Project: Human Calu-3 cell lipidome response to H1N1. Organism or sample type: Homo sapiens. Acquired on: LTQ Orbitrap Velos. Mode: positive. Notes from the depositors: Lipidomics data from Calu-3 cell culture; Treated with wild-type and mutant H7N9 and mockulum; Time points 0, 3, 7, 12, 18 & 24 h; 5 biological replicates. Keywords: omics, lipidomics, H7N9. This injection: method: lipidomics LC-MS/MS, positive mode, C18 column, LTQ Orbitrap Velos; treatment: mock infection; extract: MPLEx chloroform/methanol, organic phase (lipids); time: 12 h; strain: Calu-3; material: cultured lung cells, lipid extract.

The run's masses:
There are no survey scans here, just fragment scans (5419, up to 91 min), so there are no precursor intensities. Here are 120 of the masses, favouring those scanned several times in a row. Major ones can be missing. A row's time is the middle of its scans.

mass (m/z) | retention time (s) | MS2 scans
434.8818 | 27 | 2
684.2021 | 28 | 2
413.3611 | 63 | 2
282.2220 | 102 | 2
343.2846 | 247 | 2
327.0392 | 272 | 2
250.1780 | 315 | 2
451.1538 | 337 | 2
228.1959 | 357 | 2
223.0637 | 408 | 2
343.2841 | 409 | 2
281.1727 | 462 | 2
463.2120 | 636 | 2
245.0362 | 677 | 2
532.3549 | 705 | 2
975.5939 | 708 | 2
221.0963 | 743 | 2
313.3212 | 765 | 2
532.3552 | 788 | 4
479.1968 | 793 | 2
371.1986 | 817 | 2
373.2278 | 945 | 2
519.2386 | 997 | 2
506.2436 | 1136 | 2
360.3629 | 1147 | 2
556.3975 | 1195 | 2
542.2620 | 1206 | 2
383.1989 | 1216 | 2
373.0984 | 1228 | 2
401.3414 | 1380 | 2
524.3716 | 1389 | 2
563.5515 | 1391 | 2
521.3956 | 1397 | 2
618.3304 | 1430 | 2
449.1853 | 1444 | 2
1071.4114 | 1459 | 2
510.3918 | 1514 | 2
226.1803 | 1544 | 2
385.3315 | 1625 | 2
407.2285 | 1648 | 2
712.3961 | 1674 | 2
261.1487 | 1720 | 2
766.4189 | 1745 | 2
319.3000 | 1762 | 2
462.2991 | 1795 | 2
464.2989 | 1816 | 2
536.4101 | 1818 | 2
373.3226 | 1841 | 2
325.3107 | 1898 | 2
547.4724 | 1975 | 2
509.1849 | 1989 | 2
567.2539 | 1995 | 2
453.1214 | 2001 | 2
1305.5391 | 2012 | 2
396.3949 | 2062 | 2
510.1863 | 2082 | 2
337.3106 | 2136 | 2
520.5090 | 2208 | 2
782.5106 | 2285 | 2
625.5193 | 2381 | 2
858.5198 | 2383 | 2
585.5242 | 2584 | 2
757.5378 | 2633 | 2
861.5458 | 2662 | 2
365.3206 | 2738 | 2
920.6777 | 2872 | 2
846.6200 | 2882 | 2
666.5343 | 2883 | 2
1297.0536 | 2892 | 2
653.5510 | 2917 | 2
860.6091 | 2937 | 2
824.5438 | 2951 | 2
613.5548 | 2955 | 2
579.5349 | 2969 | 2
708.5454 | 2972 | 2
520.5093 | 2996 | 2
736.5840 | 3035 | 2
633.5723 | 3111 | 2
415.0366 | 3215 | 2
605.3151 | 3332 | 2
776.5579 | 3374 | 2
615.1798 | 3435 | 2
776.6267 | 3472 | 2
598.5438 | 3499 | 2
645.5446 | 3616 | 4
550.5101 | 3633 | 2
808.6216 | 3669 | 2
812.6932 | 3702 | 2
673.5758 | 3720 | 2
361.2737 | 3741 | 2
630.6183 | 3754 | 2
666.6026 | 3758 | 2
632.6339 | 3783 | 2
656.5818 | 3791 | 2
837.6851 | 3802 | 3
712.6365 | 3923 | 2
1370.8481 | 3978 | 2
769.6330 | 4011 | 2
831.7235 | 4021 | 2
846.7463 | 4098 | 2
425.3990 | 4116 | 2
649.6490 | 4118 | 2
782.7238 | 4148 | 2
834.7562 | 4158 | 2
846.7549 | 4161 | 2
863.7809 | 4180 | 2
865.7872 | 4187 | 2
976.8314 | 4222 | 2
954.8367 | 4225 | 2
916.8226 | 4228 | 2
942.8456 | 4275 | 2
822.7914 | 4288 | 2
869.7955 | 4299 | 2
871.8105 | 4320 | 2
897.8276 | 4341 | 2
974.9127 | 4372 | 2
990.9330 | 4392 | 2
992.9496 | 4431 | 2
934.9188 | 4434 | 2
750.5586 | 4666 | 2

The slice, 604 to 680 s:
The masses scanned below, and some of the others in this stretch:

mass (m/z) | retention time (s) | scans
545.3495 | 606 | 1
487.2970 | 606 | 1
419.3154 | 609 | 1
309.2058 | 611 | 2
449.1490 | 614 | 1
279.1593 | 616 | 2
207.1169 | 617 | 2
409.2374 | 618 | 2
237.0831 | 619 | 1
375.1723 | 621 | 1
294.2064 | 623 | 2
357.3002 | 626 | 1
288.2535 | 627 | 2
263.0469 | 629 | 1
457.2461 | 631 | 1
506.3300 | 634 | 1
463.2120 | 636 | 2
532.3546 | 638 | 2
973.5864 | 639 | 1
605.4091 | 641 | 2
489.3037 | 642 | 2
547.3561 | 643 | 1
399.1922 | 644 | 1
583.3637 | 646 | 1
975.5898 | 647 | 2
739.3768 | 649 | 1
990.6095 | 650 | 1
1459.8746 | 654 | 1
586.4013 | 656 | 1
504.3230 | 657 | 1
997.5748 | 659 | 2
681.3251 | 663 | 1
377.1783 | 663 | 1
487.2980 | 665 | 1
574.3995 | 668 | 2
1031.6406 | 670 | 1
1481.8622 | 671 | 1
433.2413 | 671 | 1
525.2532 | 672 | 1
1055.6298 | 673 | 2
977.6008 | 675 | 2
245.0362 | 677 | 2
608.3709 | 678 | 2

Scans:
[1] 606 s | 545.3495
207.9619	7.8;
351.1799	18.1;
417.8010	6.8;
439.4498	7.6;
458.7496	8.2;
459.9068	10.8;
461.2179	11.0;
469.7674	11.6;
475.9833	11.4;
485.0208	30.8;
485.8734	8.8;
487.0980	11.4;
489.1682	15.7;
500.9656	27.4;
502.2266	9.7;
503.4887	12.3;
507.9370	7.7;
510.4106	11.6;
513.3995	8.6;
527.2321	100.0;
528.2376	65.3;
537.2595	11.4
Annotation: Ion formula probably C31H50N2O4P+. This ion alone may not settle the call. Some main peaks are unassigned, so the spectrum may be mixed.

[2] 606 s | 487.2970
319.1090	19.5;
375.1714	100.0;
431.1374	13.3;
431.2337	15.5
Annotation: Ion C29H44O4P+, likely [M+H]+ of C29H43O4P; structure open. Likely class: Organic phosphoric acids and derivatives.
Ranked candidates for C29H43O4P [M+H]+:
  CC(C)(C)c1cc2c(c(C(C)(C)C)c1)OP(=O)(O)Oc1c(cc(C(C)(C)C)cc1C(C)(C)C)C2 0.33
  CC(C)(C)c1ccc2c(C(C)(C)C)c1Cc1c(C(C)(C)C)ccc(c1C(C)(C)C)OP(=O)(O)O2 0.04
  COP1(=O)Oc2c(cc(C(C)(C)C)cc2C(C)(C)C)-c2cc(C(C)(C)C)cc(C(C)(C)C)c2O1 0.04
  CC(C)(C)c1cc2c(c(C(C)(C)C)c1)Cc1c(cc(C(C)(C)C)cc1C(C)(C)C)OP(=O)(O)O2 0.04
  other 0.55
Peaks:
  319.1090 C17H20O4P+ (C12H24 lost)
  375.1714 C21H28O4P+ (C8H16 lost)
  431.2337 C25H36O4P+ (C4H8 lost)

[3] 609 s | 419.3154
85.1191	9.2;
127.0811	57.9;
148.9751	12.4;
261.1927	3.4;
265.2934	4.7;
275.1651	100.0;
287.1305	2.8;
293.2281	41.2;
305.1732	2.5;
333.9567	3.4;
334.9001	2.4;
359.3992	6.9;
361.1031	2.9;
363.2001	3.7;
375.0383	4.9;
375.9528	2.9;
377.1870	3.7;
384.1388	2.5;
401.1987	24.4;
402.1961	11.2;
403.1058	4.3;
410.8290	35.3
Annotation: Ion formula probably C26H43O4+. Some main peaks are unassigned, so the spectrum may be mixed.

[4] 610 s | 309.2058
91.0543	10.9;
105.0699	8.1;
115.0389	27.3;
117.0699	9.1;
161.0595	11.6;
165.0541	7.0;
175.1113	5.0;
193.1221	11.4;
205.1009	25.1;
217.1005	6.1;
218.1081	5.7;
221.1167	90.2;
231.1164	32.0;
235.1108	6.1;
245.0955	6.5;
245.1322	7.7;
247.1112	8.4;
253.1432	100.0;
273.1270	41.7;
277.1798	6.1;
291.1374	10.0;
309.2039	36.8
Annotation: Ion formula probably C18H29O4+.
Peaks:
  91.0543 C7H7+
  105.0699 C8H9+
  115.0389 C5H7O3+ (C13H22O lost)
  117.0699 C9H9+ (C9H20O4 lost)
  161.0595 C10H9O2+
  165.0541 C9H9O3+ (C9H20O lost)
  175.1113 C12H15O+ (C6H14O3 lost)
  193.1221 C12H17O2+ (C6H12O2 lost)
  221.1167 C13H17O3+ (C5H12O lost)
  253.1432 C14H21O4+ (C4H8 lost)
  277.1798 C17H25O3+ (CH4O lost)
  309.2039 C18H29O4+ precursor

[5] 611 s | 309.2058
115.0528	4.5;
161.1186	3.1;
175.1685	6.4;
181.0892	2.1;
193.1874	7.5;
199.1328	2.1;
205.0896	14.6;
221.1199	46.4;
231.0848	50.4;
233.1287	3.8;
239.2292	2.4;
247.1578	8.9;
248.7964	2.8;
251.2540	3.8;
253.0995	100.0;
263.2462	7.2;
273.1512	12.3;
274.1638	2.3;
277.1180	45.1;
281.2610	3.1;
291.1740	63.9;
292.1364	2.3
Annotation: Ion formula C18H29O4+; adduct and structure open. A better scan would help confirm this. Some main peaks are unassigned, so the spectrum may be mixed.

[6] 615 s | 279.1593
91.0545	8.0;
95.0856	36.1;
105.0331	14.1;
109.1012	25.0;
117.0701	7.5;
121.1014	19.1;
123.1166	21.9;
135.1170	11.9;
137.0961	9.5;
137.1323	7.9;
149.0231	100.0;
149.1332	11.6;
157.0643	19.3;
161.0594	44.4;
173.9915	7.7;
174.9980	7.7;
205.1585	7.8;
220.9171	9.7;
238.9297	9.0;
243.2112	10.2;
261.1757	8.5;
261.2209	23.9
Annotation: Ion C16H23O4+, likely [M+H]+ of C16H22O4; structure open.
Ranked candidates for C16H22O4 [M+H]+:
  Dibutyl phthalate, CCCCOC(=O)c1ccccc1C(=O)OCCCC 0.20
  other 0.80
Peaks:
  91.0545 C7H7+ (C9H16O4 lost)
  95.0856 C7H11+ (C9H12O4 lost)
  105.0331 C7H5O+ (C9H18O3 lost)
  109.1012 C8H13+ (C8H10O4 lost)
  117.0701 C9H9+ (C7H14O4 lost)
  121.1014 C9H13+ (C7H10O4 lost)
  123.1166 C9H15+ (C7H8O4 lost)
  135.1170 C10H15+ (C6H8O4 lost)
  137.0961 C9H13O+ (C7H10O3 lost)
  137.1323 C10H17+ (C6H6O4 lost)
  149.0231 C8H5O3+ (C8H18O lost)
  149.1332 C11H17+ (C5H6O4 lost)
  161.0594 C10H9O2+ (C6H14O2 lost)
  205.1585 C14H21O+ (C2H2O3 lost)

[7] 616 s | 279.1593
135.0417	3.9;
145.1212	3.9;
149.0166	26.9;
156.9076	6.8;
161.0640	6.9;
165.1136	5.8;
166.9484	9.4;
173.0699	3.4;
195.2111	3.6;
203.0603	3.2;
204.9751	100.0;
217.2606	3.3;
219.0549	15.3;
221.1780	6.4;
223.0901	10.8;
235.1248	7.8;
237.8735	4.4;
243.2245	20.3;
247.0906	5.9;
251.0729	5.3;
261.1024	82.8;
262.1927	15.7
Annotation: Ion formula C16H23O4+; adduct and structure open. A better scan would help confirm this. Some main peaks are unassigned, so the spectrum may be mixed.

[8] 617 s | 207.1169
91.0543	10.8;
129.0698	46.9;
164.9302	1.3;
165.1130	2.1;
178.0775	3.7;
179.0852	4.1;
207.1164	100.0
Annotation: Ion formula C16H15+; adduct and structure open.
Peaks:
  91.0543 C7H7+ (C9H8 lost)
  129.0698 C10H9+ (C6H6 lost)
  179.0852 C14H11+ (C2H4 lost)
  207.1164 C16H15+ precursor

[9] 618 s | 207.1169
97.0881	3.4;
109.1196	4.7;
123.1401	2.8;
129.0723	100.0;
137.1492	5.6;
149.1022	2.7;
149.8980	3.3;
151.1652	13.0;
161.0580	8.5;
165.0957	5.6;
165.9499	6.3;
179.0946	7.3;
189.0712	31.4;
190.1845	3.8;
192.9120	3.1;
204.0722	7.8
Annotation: Ion formula C16H15+; adduct and structure open. A better scan would help confirm this. Some main peaks are unassigned, so the spectrum may be mixed.

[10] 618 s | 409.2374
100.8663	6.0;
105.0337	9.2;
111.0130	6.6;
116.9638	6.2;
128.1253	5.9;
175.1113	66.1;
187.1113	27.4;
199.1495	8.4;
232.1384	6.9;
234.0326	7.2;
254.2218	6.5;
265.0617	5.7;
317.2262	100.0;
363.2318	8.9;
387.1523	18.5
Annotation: Ion formula probably C26H33O4+.
Ranked candidates for C26H32O4 [M+H]+:
  CC(C)Cc1ccc(C2(C(=O)O)CCC(C(=O)O)c3ccc(CC(C)C)cc32)cc1 0.13
  other 0.87
Peaks:
  105.0337 C7H5O+
  175.1113 C12H15O+
  187.1113 C13H15O+
  317.2262 C24H29+ (C2H4O4 lost)
  363.2318 C25H31O2+ (CH2O2 lost)

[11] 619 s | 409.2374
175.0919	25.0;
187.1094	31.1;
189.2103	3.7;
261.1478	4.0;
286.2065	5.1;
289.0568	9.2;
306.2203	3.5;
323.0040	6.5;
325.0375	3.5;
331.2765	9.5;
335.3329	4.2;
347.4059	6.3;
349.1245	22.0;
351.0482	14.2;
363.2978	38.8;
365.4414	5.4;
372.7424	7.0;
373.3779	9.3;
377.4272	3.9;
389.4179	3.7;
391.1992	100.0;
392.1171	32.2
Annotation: Ion formula probably C26H33O4+. A better scan would help confirm this. Some main peaks are unassigned, so the spectrum may be mixed.

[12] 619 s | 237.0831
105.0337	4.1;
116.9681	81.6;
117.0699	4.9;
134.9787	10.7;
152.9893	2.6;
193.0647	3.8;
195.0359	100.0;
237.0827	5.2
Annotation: Reads as inorganic or metal-containing ion.

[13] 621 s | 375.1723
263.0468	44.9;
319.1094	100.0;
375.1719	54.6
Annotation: Ion formula probably C21H28O4P+.
Peaks:
  263.0468 C13H12O4P+ (C8H16 lost)
  319.1094 C17H20O4P+ (C4H8 lost)
  375.1719 C21H28O4P+ precursor

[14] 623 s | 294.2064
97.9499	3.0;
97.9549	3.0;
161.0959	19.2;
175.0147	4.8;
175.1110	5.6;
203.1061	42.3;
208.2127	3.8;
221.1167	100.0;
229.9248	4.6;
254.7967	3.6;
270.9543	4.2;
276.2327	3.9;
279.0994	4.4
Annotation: Candidate ion formulas, none certain: C17H28NO3+, score 0.71. The first would be C17H27NO3 as [M+H]+. Under C17H28NO3+: fragment formulas: 221.1167 C13H17O3+, 175.1110 C12H15O+, 161.0959 C11H13O+.

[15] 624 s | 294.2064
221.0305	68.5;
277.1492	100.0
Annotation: Ion formula C17H28NO3+; adduct and structure open. Some main peaks are unassigned, so the spectrum may be mixed.

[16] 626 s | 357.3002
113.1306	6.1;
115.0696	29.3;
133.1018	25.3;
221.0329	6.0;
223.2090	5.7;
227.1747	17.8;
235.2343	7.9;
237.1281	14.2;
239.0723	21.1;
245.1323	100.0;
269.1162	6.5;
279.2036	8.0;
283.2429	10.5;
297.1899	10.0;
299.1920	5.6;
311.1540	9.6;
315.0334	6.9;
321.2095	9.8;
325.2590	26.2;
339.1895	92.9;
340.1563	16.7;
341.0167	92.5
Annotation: Ion formula C21H41O4+; adduct and structure open. A better scan would help confirm this.

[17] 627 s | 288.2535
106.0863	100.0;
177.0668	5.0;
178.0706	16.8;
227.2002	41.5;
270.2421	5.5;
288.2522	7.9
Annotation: [M+H]+ of C16H33NO3; probably Lauryl diethanolamide, CCCCCCCCCCCC(=O)N(CCO)CCO or a near isomer.
Ranked candidates for C16H33NO3 [M+H]+:
  Lauryl diethanolamide, CCCCCCCCCCCC(=O)N(CCO)CCO 0.43
  other 0.57
Peaks:
  106.0863 C4H12NO2+ (C12H22O lost)
  227.2002 C14H27O2+ (C2H7NO lost)
  270.2421 C16H32NO2+ (H2O lost)
  288.2522 C16H34NO3+ precursor

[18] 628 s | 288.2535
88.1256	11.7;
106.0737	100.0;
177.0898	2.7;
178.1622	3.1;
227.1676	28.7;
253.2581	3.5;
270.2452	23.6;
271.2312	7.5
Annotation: Ion formula probably C16H34NO3+. Some main peaks are unassigned, so the spectrum may be mixed.

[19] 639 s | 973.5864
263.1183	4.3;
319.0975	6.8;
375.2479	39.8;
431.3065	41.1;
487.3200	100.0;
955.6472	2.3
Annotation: Ion formula probably C58H87O8P2+. A better scan would help confirm this.
Peaks:
  319.0975 C20H15O4+

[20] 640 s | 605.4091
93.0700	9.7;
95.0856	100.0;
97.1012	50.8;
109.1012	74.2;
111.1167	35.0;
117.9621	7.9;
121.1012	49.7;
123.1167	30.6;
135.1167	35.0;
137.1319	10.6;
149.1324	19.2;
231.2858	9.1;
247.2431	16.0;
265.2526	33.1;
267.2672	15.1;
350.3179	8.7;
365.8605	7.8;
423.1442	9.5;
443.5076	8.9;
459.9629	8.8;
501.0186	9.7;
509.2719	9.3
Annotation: Candidate ion formulas, none certain: C32H61O8S+, score 0.58. The first would be C32H60O8S as [M+H]+. Under C32H61O8S+: peaks explained: 267.2672 C18H35O+, 265.2526 C18H33O+, 247.2431 C18H31+, 149.1324 C11H17+, 137.1319 C10H17+, 135.1167 C10H15+, 123.1167 C9H15+, 121.1012 C9H13+, 111.1167 C8H15+, 109.1012 C8H13+, 97.1012 C7H13+, 95.0856 C7H11+, 93.0700 C7H9+.

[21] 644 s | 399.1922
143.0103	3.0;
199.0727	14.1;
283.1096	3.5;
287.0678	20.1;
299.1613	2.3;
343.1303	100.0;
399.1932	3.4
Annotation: Losses from the precursor: C4H8 to 343.1303. Candidate ion formulas, none certain: C20H32O6P+, score 0.27.

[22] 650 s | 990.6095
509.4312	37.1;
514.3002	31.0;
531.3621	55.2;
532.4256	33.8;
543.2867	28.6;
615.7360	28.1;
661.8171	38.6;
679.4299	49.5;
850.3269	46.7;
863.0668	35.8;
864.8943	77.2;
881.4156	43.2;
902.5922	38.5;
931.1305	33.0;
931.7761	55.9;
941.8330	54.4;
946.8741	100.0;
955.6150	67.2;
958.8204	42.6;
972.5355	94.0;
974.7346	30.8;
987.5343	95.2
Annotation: Ion formula probably C58H90NO8P2+. This ion alone may not settle the call. Some main peaks are unassigned, so the spectrum may be mixed.

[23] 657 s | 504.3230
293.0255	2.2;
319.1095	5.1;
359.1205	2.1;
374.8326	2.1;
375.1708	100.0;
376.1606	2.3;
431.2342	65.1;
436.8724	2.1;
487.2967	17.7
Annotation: Ion C29H47NO4P+, likely [M+NH4]+ of C29H43O4P; structure open.
Ranked candidates for C29H43O4P [M+NH4]+:
  CC(C)(C)c1cc2c(c(C(C)(C)C)c1)OP(=O)(O)Oc1c(cc(C(C)(C)C)cc1C(C)(C)C)C2 0.36
  other 0.64
Peaks:
  319.1095 C17H20O4P+ (C12H27N lost)
  375.1708 C21H28O4P+ (C8H19N lost)
  431.2342 C25H36O4P+ (C4H11N lost)
  487.2967 C29H44O4P+ (NH3 lost)

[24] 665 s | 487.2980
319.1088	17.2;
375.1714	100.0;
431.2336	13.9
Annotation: Ion C29H44O4P+, likely [M+H]+ of C29H43O4P; structure open.
Ranked candidates for C29H43O4P [M+H]+:
  CC(C)(C)c1cc2c(c(C(C)(C)C)c1)OP(=O)(O)Oc1c(cc(C(C)(C)C)cc1C(C)(C)C)C2 0.48
  CC(C)(C)c1ccc2c(C(C)(C)C)c1Cc1c(C(C)(C)C)ccc(c1C(C)(C)C)OP(=O)(O)O2 0.04
  COP1(=O)Oc2c(cc(C(C)(C)C)cc2C(C)(C)C)-c2cc(C(C)(C)C)cc(C(C)(C)C)c2O1 0.04
  CC(C)(C)c1cc2c(c(C(C)(C)C)c1)Cc1c(cc(C(C)(C)C)cc1C(C)(C)C)OP(=O)(O)O2 0.04
  other 0.40
Peaks:
  319.1088 C17H20O4P+ (C12H24 lost)
  375.1714 C21H28O4P+ (C8H16 lost)
  431.2336 C25H36O4P+ (C4H8 lost)

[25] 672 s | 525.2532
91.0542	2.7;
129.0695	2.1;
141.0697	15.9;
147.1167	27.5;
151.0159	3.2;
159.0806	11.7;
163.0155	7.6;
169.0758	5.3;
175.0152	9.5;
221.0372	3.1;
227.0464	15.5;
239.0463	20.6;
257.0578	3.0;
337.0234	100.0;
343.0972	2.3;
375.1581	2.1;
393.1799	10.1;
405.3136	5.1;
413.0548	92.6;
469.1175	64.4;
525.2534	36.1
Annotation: Small ions: 147.1167 C11H15+, 141.0697 C11H9+.

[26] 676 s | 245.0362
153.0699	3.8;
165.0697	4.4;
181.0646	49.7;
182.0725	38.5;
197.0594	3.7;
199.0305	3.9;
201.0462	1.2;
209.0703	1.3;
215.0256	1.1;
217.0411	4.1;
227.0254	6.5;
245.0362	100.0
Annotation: Ion formula probably C14H10ClO2+.
Peaks:
  153.0699 C12H9+ (C2HClO2 lost)
  165.0697 C13H9+ (CHClO2 lost)
  181.0646 C13H9O+ (CHClO lost)
  182.0725 C13H10O+•
  197.0594 C13H9O2+ (CHCl lost)
  199.0305 C13H8Cl+ (CH2O2 lost)
  217.0411 C13H10ClO+ (CO lost)
  227.0254 C14H8ClO+ (H2O lost)
  245.0362 C14H10ClO2+ precursor

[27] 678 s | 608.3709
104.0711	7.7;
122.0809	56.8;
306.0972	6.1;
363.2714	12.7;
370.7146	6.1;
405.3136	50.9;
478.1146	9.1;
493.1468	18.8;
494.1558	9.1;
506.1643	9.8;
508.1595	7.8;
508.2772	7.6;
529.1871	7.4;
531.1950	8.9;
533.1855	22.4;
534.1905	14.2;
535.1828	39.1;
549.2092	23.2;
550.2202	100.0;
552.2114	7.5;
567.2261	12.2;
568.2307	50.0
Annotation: Small ions: 122.0809 C4H12NO3+, 104.0711 C4H10NO2+.

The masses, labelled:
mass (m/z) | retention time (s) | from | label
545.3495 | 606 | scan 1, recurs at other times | tentatively C31H50N2O4P+ (the spectrum may be mixed) (perhaps background, or a peak's tail)
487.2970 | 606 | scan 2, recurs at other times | probably C29H43O4P [M+H]+ (perhaps background, or a peak's tail)
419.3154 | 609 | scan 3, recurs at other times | tentatively C26H43O4+ (the spectrum may be mixed) (perhaps background, or a peak's tail)
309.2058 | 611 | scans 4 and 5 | tentatively C18H29O4+
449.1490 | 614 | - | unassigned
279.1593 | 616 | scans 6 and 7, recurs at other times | probably C16H22O4 [M+H]+ (perhaps background, or a peak's tail)
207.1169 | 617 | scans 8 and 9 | C16H15+
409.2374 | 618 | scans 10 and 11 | tentatively C26H33O4+
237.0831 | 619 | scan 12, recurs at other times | probably an inorganic or metal-containing ion (perhaps background, or a peak's tail)
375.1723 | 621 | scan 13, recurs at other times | tentatively C21H28O4P+ (perhaps background, or a peak's tail)
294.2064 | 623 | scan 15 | probably C17H28NO3+ (the spectrum may be mixed)
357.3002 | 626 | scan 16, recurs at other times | probably C21H41O4+ (perhaps background, or a peak's tail)
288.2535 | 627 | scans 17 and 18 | likely Lauryl diethanolamide or an isomer, C16H33NO3 [M+H]+, usually a lab contaminant
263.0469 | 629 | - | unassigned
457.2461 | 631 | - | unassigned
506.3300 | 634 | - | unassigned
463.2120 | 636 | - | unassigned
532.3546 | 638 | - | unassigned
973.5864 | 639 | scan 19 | tentatively C58H87O8P2+
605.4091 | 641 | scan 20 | unassigned
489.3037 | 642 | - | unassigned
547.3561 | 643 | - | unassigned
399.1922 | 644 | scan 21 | unassigned
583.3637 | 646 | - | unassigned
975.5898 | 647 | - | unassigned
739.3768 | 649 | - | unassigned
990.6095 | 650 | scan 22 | tentatively C58H90NO8P2+ (the spectrum may be mixed)
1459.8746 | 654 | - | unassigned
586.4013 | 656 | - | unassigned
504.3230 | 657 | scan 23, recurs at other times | probably C29H43O4P [M+NH4]+ (perhaps background, or a peak's tail)
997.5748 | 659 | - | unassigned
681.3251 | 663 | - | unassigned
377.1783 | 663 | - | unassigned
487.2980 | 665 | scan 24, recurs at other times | probably C29H43O4P [M+H]+ (perhaps background, or a peak's tail)
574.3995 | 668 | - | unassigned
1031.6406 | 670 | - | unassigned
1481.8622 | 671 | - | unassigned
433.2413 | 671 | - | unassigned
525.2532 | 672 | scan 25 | unassigned
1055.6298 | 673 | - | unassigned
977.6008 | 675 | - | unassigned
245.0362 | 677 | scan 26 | tentatively C14H10ClO2+
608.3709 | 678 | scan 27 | unassigned